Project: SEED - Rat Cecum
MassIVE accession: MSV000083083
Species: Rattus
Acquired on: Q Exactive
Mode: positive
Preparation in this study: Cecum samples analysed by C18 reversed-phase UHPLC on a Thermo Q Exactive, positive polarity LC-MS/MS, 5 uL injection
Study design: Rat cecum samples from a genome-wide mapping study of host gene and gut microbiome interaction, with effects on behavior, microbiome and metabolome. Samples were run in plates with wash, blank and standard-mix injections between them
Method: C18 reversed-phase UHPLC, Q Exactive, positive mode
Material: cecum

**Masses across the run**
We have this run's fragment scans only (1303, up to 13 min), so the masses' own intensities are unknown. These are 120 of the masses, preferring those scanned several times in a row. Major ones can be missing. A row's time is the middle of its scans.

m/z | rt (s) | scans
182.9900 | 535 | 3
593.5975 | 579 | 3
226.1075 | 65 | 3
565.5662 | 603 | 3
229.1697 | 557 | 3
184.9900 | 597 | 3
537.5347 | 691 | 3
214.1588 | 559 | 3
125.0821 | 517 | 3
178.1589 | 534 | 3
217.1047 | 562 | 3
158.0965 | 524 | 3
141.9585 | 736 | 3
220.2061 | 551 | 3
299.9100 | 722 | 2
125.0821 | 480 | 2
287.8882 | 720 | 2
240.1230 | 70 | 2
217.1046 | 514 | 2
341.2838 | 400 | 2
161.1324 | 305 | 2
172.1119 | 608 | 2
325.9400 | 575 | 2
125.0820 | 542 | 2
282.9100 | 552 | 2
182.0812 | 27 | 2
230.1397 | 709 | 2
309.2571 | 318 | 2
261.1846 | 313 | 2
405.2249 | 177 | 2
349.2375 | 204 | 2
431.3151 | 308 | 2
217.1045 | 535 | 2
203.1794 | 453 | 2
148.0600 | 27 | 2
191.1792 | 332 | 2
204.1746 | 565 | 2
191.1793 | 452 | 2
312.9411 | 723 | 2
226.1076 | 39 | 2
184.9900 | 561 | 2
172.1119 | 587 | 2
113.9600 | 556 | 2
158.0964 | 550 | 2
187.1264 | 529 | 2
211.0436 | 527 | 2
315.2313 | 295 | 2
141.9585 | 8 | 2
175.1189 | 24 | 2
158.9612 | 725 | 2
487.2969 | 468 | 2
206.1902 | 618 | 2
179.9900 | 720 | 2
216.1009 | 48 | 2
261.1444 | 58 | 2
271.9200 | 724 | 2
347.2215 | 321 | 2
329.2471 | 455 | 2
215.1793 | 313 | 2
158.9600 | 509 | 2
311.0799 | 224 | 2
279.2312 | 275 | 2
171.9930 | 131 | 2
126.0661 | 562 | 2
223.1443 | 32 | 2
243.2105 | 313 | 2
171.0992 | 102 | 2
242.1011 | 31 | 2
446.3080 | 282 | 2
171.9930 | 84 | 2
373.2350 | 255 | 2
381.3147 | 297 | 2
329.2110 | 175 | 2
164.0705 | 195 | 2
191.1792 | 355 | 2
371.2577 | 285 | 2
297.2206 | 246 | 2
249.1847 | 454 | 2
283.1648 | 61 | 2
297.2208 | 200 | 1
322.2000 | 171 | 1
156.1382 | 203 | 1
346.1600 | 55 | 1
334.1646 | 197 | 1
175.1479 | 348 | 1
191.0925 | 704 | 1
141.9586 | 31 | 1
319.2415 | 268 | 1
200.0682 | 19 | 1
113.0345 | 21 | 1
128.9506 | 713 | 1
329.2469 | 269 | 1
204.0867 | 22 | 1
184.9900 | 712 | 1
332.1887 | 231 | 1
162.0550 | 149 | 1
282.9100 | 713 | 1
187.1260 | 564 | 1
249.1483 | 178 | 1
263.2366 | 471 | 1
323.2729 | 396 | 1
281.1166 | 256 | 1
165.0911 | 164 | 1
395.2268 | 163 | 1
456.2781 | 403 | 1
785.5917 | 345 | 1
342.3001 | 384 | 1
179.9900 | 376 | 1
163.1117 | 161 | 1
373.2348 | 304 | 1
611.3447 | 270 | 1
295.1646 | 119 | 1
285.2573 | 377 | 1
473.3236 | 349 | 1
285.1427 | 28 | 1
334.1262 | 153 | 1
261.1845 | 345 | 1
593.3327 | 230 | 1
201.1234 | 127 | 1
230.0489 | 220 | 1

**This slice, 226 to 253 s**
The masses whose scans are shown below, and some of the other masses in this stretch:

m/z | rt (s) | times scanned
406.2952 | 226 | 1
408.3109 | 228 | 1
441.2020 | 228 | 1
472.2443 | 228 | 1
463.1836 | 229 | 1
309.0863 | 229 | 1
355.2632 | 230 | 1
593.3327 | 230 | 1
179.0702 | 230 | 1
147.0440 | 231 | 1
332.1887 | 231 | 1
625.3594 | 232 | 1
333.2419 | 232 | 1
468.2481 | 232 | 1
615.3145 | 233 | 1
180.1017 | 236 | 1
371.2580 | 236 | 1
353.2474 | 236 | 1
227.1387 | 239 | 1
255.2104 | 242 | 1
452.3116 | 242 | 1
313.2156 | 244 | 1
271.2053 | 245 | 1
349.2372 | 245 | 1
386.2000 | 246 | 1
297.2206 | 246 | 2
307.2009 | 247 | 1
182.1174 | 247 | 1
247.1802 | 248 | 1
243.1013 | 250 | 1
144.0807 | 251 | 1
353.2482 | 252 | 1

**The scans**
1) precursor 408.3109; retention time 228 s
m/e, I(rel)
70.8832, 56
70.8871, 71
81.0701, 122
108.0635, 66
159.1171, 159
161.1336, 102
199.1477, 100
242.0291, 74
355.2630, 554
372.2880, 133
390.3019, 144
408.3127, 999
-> Ion formula C24H42NO4+; adduct and structure open. Confidence 0.98. Likely class: Steroids and steroid derivatives.
Assigned peaks:
  81.0701 C6H9+
  159.1171 C12H15+
  199.1477 C15H19+
  355.2630 C24H35O2+ loss of 2 H2O + NH3
  408.3127 C24H42NO4+ (precursor)

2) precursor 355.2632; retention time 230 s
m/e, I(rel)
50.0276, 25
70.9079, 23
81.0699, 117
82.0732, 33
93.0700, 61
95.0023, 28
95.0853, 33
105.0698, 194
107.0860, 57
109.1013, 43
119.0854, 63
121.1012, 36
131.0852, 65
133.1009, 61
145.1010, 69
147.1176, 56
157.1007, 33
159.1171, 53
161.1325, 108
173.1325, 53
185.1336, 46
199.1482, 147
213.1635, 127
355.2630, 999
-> Ion formula C24H35O2+; adduct and structure open. Confidence 1.00. Likely class: Steroids and steroid derivatives.
Assigned peaks:
  81.0699 C6H9+
  93.0700 C7H9+
  95.0853 C7H11+
  105.0698 C8H9+
  107.0860 C8H11+
  109.1013 C8H13+
  119.0854 C9H11+
  121.1012 C9H13+
  131.0852 C10H11+
  133.1009 C10H13+
  145.1010 C11H13+
  147.1176 C11H15+
  157.1007 C12H13+
  159.1171 C12H15+
  161.1325 C12H17+
  173.1325 C13H17+
  199.1482 C15H19+
  213.1635 C16H21+
  355.2630 C24H35O2+ (precursor)

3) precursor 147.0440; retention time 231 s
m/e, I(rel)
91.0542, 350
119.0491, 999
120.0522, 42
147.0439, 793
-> Ion formula C9H7O2+; adduct and structure open. Possibly formed in the source. Confidence 1.00.
Assigned peaks:
  91.0542 C7H7+ loss of C2O2
  119.0491 C8H7O+ loss of CO
  147.0439 C9H7O2+ (precursor)

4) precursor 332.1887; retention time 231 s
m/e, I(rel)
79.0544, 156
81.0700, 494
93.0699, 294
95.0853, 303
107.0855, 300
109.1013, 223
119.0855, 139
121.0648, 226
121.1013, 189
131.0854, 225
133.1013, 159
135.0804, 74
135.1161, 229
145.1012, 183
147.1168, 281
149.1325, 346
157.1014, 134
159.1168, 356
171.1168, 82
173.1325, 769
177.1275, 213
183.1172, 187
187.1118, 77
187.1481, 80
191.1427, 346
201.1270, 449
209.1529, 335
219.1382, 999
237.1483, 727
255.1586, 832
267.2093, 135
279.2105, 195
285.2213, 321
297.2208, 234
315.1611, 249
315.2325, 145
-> Ion formula C16H30NO4S+; adduct and structure open. Confidence 0.90.
Assigned peaks:
  79.0544 C6H7+
  81.0700 C6H9+
  93.0699 C7H9+
  95.0853 C7H11+
  107.0855 C8H11+
  109.1013 C8H13+
  119.0855 C9H11+
  121.0648 C8H9O+
  121.1013 C9H13+
  131.0854 C10H11+
  133.1013 C10H13+
  135.0804 C9H11O+
  135.1161 C10H15+
  145.1012 C11H13+
  147.1168 C11H15+
  149.1325 C11H17+
  157.1014 C12H13+
  159.1168 C12H15+
  171.1168 C13H15+
  173.1325 C13H17+
  177.1275 C12H17O+
  183.1172 C14H15+
  187.1118 C13H15O+
  187.1481 C14H19+
  191.1427 C13H19O+
  201.1270 C14H17O+
  209.1529 C13H21O2+
  219.1382 C14H19O2+
  237.1483 C14H21O3+
  255.1586 C14H23O4+ loss of C2H7NS
  315.1611 C16H27O4S+ loss of NH3

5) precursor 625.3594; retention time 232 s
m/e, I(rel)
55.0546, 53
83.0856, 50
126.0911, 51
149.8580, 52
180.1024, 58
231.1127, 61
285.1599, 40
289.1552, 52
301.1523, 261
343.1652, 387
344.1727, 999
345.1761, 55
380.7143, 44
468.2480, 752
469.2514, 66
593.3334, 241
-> Ion C34H49N4O7+, likely [M+H]+ of C34H48N4O7; structure open. Confidence 0.98. Likely class: Tetrapyrroles and derivatives.
Assigned peaks:
  55.0546 C4H7+
  83.0856 C6H11+
  126.0911 C7H12NO+
  180.1024 C10H14NO2+
  231.1127 C13H15N2O2+
  285.1599 C17H21N2O2+
  289.1552 C16H21N2O3+
  301.1523 C14H23NO6+•
  343.1652 C19H23N2O4+
  344.1727 C19H24N2O4+•
  468.2480 C26H34N3O5+
  593.3334 C33H45N4O6+ loss of CH4O

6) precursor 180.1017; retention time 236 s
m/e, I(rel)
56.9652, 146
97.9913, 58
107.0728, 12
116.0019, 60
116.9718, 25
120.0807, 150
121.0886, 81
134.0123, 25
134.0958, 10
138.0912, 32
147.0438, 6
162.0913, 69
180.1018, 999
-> Ion formula C10H14NO2+; adduct and structure open. Confidence 0.99.
Assigned peaks:
  120.0807 C8H10N+ loss of C2H4O2
  121.0886 C8H11N+•
  134.0958 C9H12N+ loss of CH2O2
  138.0912 C8H12NO+ loss of C2H2O
  162.0913 C10H12NO+ loss of H2O
  180.1018 C10H14NO2+ (precursor)

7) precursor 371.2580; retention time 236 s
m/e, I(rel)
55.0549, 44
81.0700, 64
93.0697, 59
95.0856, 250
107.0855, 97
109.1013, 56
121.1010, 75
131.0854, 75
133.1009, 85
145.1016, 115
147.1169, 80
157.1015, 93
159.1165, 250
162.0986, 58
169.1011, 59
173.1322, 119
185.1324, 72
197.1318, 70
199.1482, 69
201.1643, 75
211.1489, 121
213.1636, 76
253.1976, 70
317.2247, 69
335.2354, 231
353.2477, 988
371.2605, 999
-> Formula only (level 4): ion C24H35O3+; adduct uncertain.
Assigned peaks:
  55.0549 C4H7+
  81.0700 C6H9+
  93.0697 C7H9+
  95.0856 C7H11+
  107.0855 C8H11+
  109.1013 C8H13+
  121.1010 C9H13+
  131.0854 C10H11+
  133.1009 C10H13+
  145.1016 C11H13+
  147.1169 C11H15+
  157.1015 C12H13+
  159.1165 C12H15+
  169.1011 C13H13+
  173.1322 C13H17+
  185.1324 C14H17+
  197.1318 C15H17+
  199.1482 C15H19+
  201.1643 C15H21+
  211.1489 C16H19+
  213.1636 C16H21+
  353.2477 C24H33O2+ loss of H2O
  371.2605 C24H35O3+ (precursor)

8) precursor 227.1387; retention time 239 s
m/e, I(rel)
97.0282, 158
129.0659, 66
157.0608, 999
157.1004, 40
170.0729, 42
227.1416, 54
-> Ion C11H19N2O3+, likely [M+H]+ of C11H18N2O3; structure open. Confidence 1.00.
Assigned peaks:
  97.0282 C5H5O2+
  129.0659 C5H9N2O2+ loss of C6H10O
  157.0608 C6H9N2O3+ loss of C5H10
  227.1416 C11H19N2O3+ (precursor)

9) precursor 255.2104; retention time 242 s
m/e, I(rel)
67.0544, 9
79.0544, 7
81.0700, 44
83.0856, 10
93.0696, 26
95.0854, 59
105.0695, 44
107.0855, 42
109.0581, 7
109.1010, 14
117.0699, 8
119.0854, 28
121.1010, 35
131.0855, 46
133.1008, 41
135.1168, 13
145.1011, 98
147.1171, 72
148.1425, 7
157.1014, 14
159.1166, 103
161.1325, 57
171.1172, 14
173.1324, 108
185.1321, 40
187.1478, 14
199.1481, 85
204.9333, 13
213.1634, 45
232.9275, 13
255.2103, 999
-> Ion formula C19H27+; adduct and structure open. Confidence 1.00. Likely class: Steroids and steroid derivatives.
Assigned peaks:
  67.0544 C5H7+
  79.0544 C6H7+
  81.0700 C6H9+
  83.0856 C6H11+
  93.0696 C7H9+
  95.0854 C7H11+
  105.0695 C8H9+
  107.0855 C8H11+
  109.1010 C8H13+
  117.0699 C9H9+
  119.0854 C9H11+
  121.1010 C9H13+
  131.0855 C10H11+
  133.1008 C10H13+
  135.1168 C10H15+
  145.1011 C11H13+
  147.1171 C11H15+
  157.1014 C12H13+ loss of C7H14
  159.1166 C12H15+ loss of C7H12
  161.1325 C12H17+ loss of C7H10
  171.1172 C13H15+ loss of C6H12
  173.1324 C13H17+ loss of C6H10
  185.1321 C14H17+ loss of C5H10
  187.1478 C14H19+ loss of C5H8
  199.1481 C15H19+ loss of C4H8
  213.1634 C16H21+ loss of C3H6
  255.2103 C19H27+ (precursor)

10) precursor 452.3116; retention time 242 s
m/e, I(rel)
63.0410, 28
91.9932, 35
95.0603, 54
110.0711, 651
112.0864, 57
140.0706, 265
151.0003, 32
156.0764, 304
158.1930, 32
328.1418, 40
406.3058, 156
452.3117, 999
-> Ion C24H42N3O5+, likely [M+H]+ of C24H41N3O5; structure open. Confidence 0.75.
Possible structures for C24H41N3O5 [M+H]+ (probability):
  0.22 O=C(O)CCCCCCCCCCCCCCCCC(=O)NC(Cc1cnc[nH]1)C(=O)O (in silico)
  0.78 other
Assigned peaks:
  95.0603 C5H7N2+
  110.0711 C5H8N3+
  112.0864 C5H10N3+
  140.0706 C7H10NO2+
  156.0764 C6H10N3O2+
  406.3058 C23H40N3O3+ loss of CH2O2
  452.3117 C24H42N3O5+ (precursor)

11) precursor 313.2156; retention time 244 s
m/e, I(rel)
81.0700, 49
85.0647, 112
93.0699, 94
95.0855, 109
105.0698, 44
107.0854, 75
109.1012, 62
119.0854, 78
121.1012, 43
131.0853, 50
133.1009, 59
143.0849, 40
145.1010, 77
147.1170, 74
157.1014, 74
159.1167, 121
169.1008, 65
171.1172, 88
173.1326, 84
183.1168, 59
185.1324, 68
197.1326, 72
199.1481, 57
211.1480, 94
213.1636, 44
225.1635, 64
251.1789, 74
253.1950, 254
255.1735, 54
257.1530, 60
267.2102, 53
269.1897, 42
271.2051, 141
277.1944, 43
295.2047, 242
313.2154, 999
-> Ion formula C21H29O2+; adduct and structure open. Confidence 1.00.
Assigned peaks:
  81.0700 C6H9+
  85.0647 C5H9O+
  93.0699 C7H9+
  95.0855 C7H11+
  105.0698 C8H9+
  107.0854 C8H11+
  109.1012 C8H13+
  119.0854 C9H11+
  121.1012 C9H13+
  131.0853 C10H11+
  133.1009 C10H13+
  143.0849 C11H11+
  145.1010 C11H13+
  147.1170 C11H15+
  157.1014 C12H13+
  159.1167 C12H15+
  169.1008 C13H13+
  171.1172 C13H15+
  173.1326 C13H17+
  183.1168 C14H15+
  185.1324 C14H17+
  197.1326 C15H17+
  199.1481 C15H19+
  211.1480 C16H19+
  213.1636 C16H21+
  225.1635 C17H21+ loss of C4H8O2
  251.1789 C19H23+ loss of C2H6O2
  253.1950 C19H25+ loss of C2H4O2
  255.1735 C18H23O+ loss of C3H6O
  257.1530 C17H21O2+ loss of C4H8
  267.2102 C20H27+ loss of CH2O2
  269.1897 C19H25O+ loss of C2H4O
  271.2051 C19H27O+ loss of C2H2O
  277.1944 C21H25+ loss of 2 H2O
  295.2047 C21H27O+ loss of H2O
  313.2154 C21H29O2+ (precursor)

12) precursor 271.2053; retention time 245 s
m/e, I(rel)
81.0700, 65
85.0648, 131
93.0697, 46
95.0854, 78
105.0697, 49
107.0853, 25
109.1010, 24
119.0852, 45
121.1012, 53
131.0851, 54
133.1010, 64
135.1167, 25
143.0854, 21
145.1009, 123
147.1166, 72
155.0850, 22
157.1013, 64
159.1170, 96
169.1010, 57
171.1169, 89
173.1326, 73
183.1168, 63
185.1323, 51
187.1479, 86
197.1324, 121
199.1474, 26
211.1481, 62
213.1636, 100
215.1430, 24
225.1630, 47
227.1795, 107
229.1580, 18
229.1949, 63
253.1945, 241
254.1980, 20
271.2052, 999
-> Ion formula C19H27O+; adduct and structure open. Confidence 1.00. Likely class: Steroids and steroid derivatives.
Assigned peaks:
  81.0700 C6H9+
  85.0648 C5H9O+
  93.0697 C7H9+
  95.0854 C7H11+
  105.0697 C8H9+
  107.0853 C8H11+
  109.1010 C8H13+
  119.0852 C9H11+
  121.1012 C9H13+
  131.0851 C10H11+
  133.1010 C10H13+
  135.1167 C10H15+
  143.0854 C11H11+
  145.1009 C11H13+
  147.1166 C11H15+
  155.0850 C12H11+
  157.1013 C12H13+
  159.1170 C12H15+
  169.1010 C13H13+
  171.1169 C13H15+
  173.1326 C13H17+ loss of C6H10O
  183.1168 C14H15+ loss of C5H12O
  185.1323 C14H17+ loss of C5H10O
  187.1479 C14H19+ loss of C5H8O
  197.1324 C15H17+ loss of C4H10O
  199.1474 C15H19+ loss of C4H8O
  211.1481 C16H19+ loss of C3H8O
  213.1636 C16H21+ loss of C3H6O
  215.1430 C15H19O+ loss of C4H8
  225.1630 C17H21+ loss of C2H6O
  227.1795 C17H23+ loss of C2H4O
  229.1580 C16H21O+ loss of C3H6
  229.1949 C17H25+ loss of C2H2O
  253.1945 C19H25+ loss of H2O
  271.2052 C19H27O+ (precursor)

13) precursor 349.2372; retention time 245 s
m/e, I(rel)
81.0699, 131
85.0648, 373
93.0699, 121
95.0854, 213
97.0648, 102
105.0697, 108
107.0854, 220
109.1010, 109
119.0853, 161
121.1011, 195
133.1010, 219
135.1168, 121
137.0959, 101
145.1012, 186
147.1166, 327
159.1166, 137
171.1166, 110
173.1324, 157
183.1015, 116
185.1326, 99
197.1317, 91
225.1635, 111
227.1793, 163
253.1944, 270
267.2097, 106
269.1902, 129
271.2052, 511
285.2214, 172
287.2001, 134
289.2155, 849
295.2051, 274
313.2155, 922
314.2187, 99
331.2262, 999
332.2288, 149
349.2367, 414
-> Ion C21H33O4+, likely [M+H]+ of C21H32O4; structure open. Confidence 0.94. Likely class: Steroids and steroid derivatives.
Possible structures for C21H32O4 [M+H]+ (probability):
  0.35 CC(=O)C1(O)CCC2C3CCC4CC(O)CCC4(C)C3C(=O)CC21C
  0.09 CC(=O)C1CCC2C3CCC4CC(O)C(O)CC4(C)C3C(=O)CC12C
  0.08 Alfadolone, CC12CC(=O)C3C(CCC4CC(O)CCC43C)C1CCC2C(=O)CO
  0.04 CC(=O)C1CCC2C3CCC4CC(=O)C(O)(O)CC4(C)C3CCC12C
  0.03 CC(=O)C1CCC2C3CCC4CC5(O)CCC4(C)C3(O5)C(O)CC12C
  0.41 other
Assigned peaks:
  81.0699 C6H9+
  85.0648 C5H9O+
  93.0699 C7H9+
  95.0854 C7H11+
  97.0648 C6H9O+
  105.0697 C8H9+
  107.0854 C8H11+
  109.1010 C8H13+
  119.0853 C9H11+
  121.1011 C9H13+
  133.1010 C10H13+
  135.1168 C10H15+
  137.0959 C9H13O+
  145.1012 C11H13+
  147.1166 C11H15+
  159.1166 C12H15+
  171.1166 C13H15+
  173.1324 C13H17+
  183.1015 C10H15O3+
  185.1326 C14H17+
  227.1793 C17H23+
  253.1944 C19H25+
  267.2097 C20H27+
  269.1902 C19H25O+
  271.2052 C19H27O+ loss of C2H6O3
  285.2214 C20H29O+ loss of CH2O2 + H2O
  287.2001 C19H27O2+ loss of C2H6O2
  289.2155 C19H29O2+ loss of C2H4O2
  295.2051 C21H27O+ loss of 3 H2O
  313.2155 C21H29O2+ loss of 2 H2O
  331.2262 C21H31O3+ loss of H2O
  349.2367 C21H33O4+ (precursor)

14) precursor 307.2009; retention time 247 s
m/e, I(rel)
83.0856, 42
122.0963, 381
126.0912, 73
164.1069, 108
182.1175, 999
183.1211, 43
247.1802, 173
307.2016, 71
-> Ion formula probably C17H27N2O3+. Confidence 0.51.
Assigned peaks:
  83.0856 C6H11+
  122.0963 C8H12N+
  126.0912 C7H12NO+
  164.1069 C10H14NO+
  182.1175 C10H16NO2+
  247.1802 C15H23N2O+ loss of C2H4O2
  307.2016 C17H27N2O3+ (precursor)

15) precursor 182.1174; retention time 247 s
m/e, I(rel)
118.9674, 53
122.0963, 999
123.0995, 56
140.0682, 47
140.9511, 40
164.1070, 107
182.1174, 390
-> Ion C10H16NO2+, likely [M+H]+ of C10H15NO2; structure open. Confidence 0.99.
Assigned peaks:
  122.0963 C8H12N+ loss of C2H4O2
  164.1070 C10H14NO+ loss of H2O
  182.1174 C10H16NO2+ (precursor)

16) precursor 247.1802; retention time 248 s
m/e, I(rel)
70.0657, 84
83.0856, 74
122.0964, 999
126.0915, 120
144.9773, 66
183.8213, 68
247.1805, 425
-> Ion formula C15H23N2O+; adduct and structure open. Confidence 0.98.
Assigned peaks:
  70.0657 C4H8N+
  83.0856 C6H11+
  122.0964 C8H12N+
  126.0915 C7H12NO+
  247.1805 C15H23N2O+ (precursor)

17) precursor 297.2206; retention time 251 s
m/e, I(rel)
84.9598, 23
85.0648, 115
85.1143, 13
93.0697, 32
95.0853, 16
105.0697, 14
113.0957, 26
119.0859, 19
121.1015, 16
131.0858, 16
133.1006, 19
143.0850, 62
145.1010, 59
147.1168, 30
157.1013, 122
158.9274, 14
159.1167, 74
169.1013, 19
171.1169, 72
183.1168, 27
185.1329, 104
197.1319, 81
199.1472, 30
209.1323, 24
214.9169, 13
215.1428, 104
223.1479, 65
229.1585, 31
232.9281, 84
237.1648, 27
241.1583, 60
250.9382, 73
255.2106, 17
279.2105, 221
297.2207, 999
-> Ion formula C21H29O+; adduct and structure open. Confidence 0.99. Likely class: Steroids and steroid derivatives.
Possible structures (probability):
  0.34 CC(=O)C1CCC2C3=CC=C4C=CCCC4(C)C3CCC12C as [M+H]+
  0.18 7-Dehydropregnenolone, CC(=O)C1CCC2C3=CC=C4CC(O)CCC4(C)C3CCC12C as [M+H-H2O]+
  0.48 other
Assigned peaks:
  85.0648 C5H9O+
  93.0697 C7H9+
  95.0853 C7H11+
  105.0697 C8H9+
  113.0957 C7H13O+
  119.0859 C9H11+
  121.1015 C9H13+
  131.0858 C10H11+
  133.1006 C10H13+
  143.0850 C11H11+
  145.1010 C11H13+
  147.1168 C11H15+
  157.1013 C12H13+
  159.1167 C12H15+
  169.1013 C13H13+
  171.1169 C13H15+
  183.1168 C14H15+
  185.1329 C14H17+
  197.1319 C15H17+
  199.1472 C15H19+ loss of C6H10O
  209.1323 C16H17+ loss of C5H12O
  215.1428 C15H19O+ loss of C6H10
  223.1479 C17H19+ loss of C4H10O
  229.1585 C16H21O+ loss of C5H8
  241.1583 C17H21O+ loss of C4H8
  255.2106 C19H27+ loss of C2H2O
  279.2105 C21H27+ loss of H2O
  297.2207 C21H29O+ (precursor)

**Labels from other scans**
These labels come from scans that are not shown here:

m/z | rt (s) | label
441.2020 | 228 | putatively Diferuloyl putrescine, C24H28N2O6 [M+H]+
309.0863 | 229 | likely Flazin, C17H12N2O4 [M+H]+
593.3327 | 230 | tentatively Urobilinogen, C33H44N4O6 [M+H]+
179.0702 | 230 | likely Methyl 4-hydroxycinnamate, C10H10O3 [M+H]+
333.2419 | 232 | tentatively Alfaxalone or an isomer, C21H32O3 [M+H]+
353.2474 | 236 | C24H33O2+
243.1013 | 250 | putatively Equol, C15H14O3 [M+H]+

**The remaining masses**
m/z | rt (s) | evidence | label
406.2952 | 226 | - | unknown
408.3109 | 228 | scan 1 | C24H42NO4+
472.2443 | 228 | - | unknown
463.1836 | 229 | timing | probably [M+Na]+ of the molecule that gives 441.2020 (putatively Diferuloyl putrescine)
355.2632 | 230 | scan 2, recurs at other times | C24H35O2+ (perhaps background, or a peak's tail)
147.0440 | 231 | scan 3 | C9H7O2+
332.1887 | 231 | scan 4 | C16H30NO4S+
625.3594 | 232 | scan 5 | probably C34H48N4O7 [M+H]+
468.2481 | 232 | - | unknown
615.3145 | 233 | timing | probably [M+Na]+ of the molecule that gives 593.3327 (tentatively Urobilinogen)
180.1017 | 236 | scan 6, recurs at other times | C10H14NO2+ (perhaps background, or a peak's tail)
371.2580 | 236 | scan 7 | C24H35O3+
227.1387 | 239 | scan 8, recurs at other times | probably C11H18N2O3 [M+H]+ (perhaps background, or a peak's tail)
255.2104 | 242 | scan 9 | C19H27+
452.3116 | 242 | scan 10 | probably C24H41N3O5 [M+H]+
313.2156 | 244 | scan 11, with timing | probably [M+H-2H2O]+ of the molecule that gives 349.2372 (C21H32O4)
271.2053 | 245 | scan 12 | C19H27O+
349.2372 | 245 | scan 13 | probably C21H32O4 [M+H]+
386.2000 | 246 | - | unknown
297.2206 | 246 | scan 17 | C21H29O+
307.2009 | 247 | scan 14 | tentatively C17H27N2O3+
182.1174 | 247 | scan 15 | probably C10H15NO2 [M+H]+
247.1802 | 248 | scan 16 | C15H23N2O+
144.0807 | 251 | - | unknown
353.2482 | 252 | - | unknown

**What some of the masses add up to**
- At 228 s, 2 masses probably come from one molecule, putatively Diferuloyl putrescine (C24H28N2O6): 441.2020 [M+H]+ and 463.1836 [M+Na]+.
- At 230 s, 2 masses probably come from one molecule, tentatively Urobilinogen (C33H44N4O6): 593.3327 [M+H]+ and 615.3145 [M+Na]+.
- At 245 s, 2 masses probably come from one molecule, C21H32O4: 349.2372 [M+H]+ and 313.2156 [M+H-2H2O]+.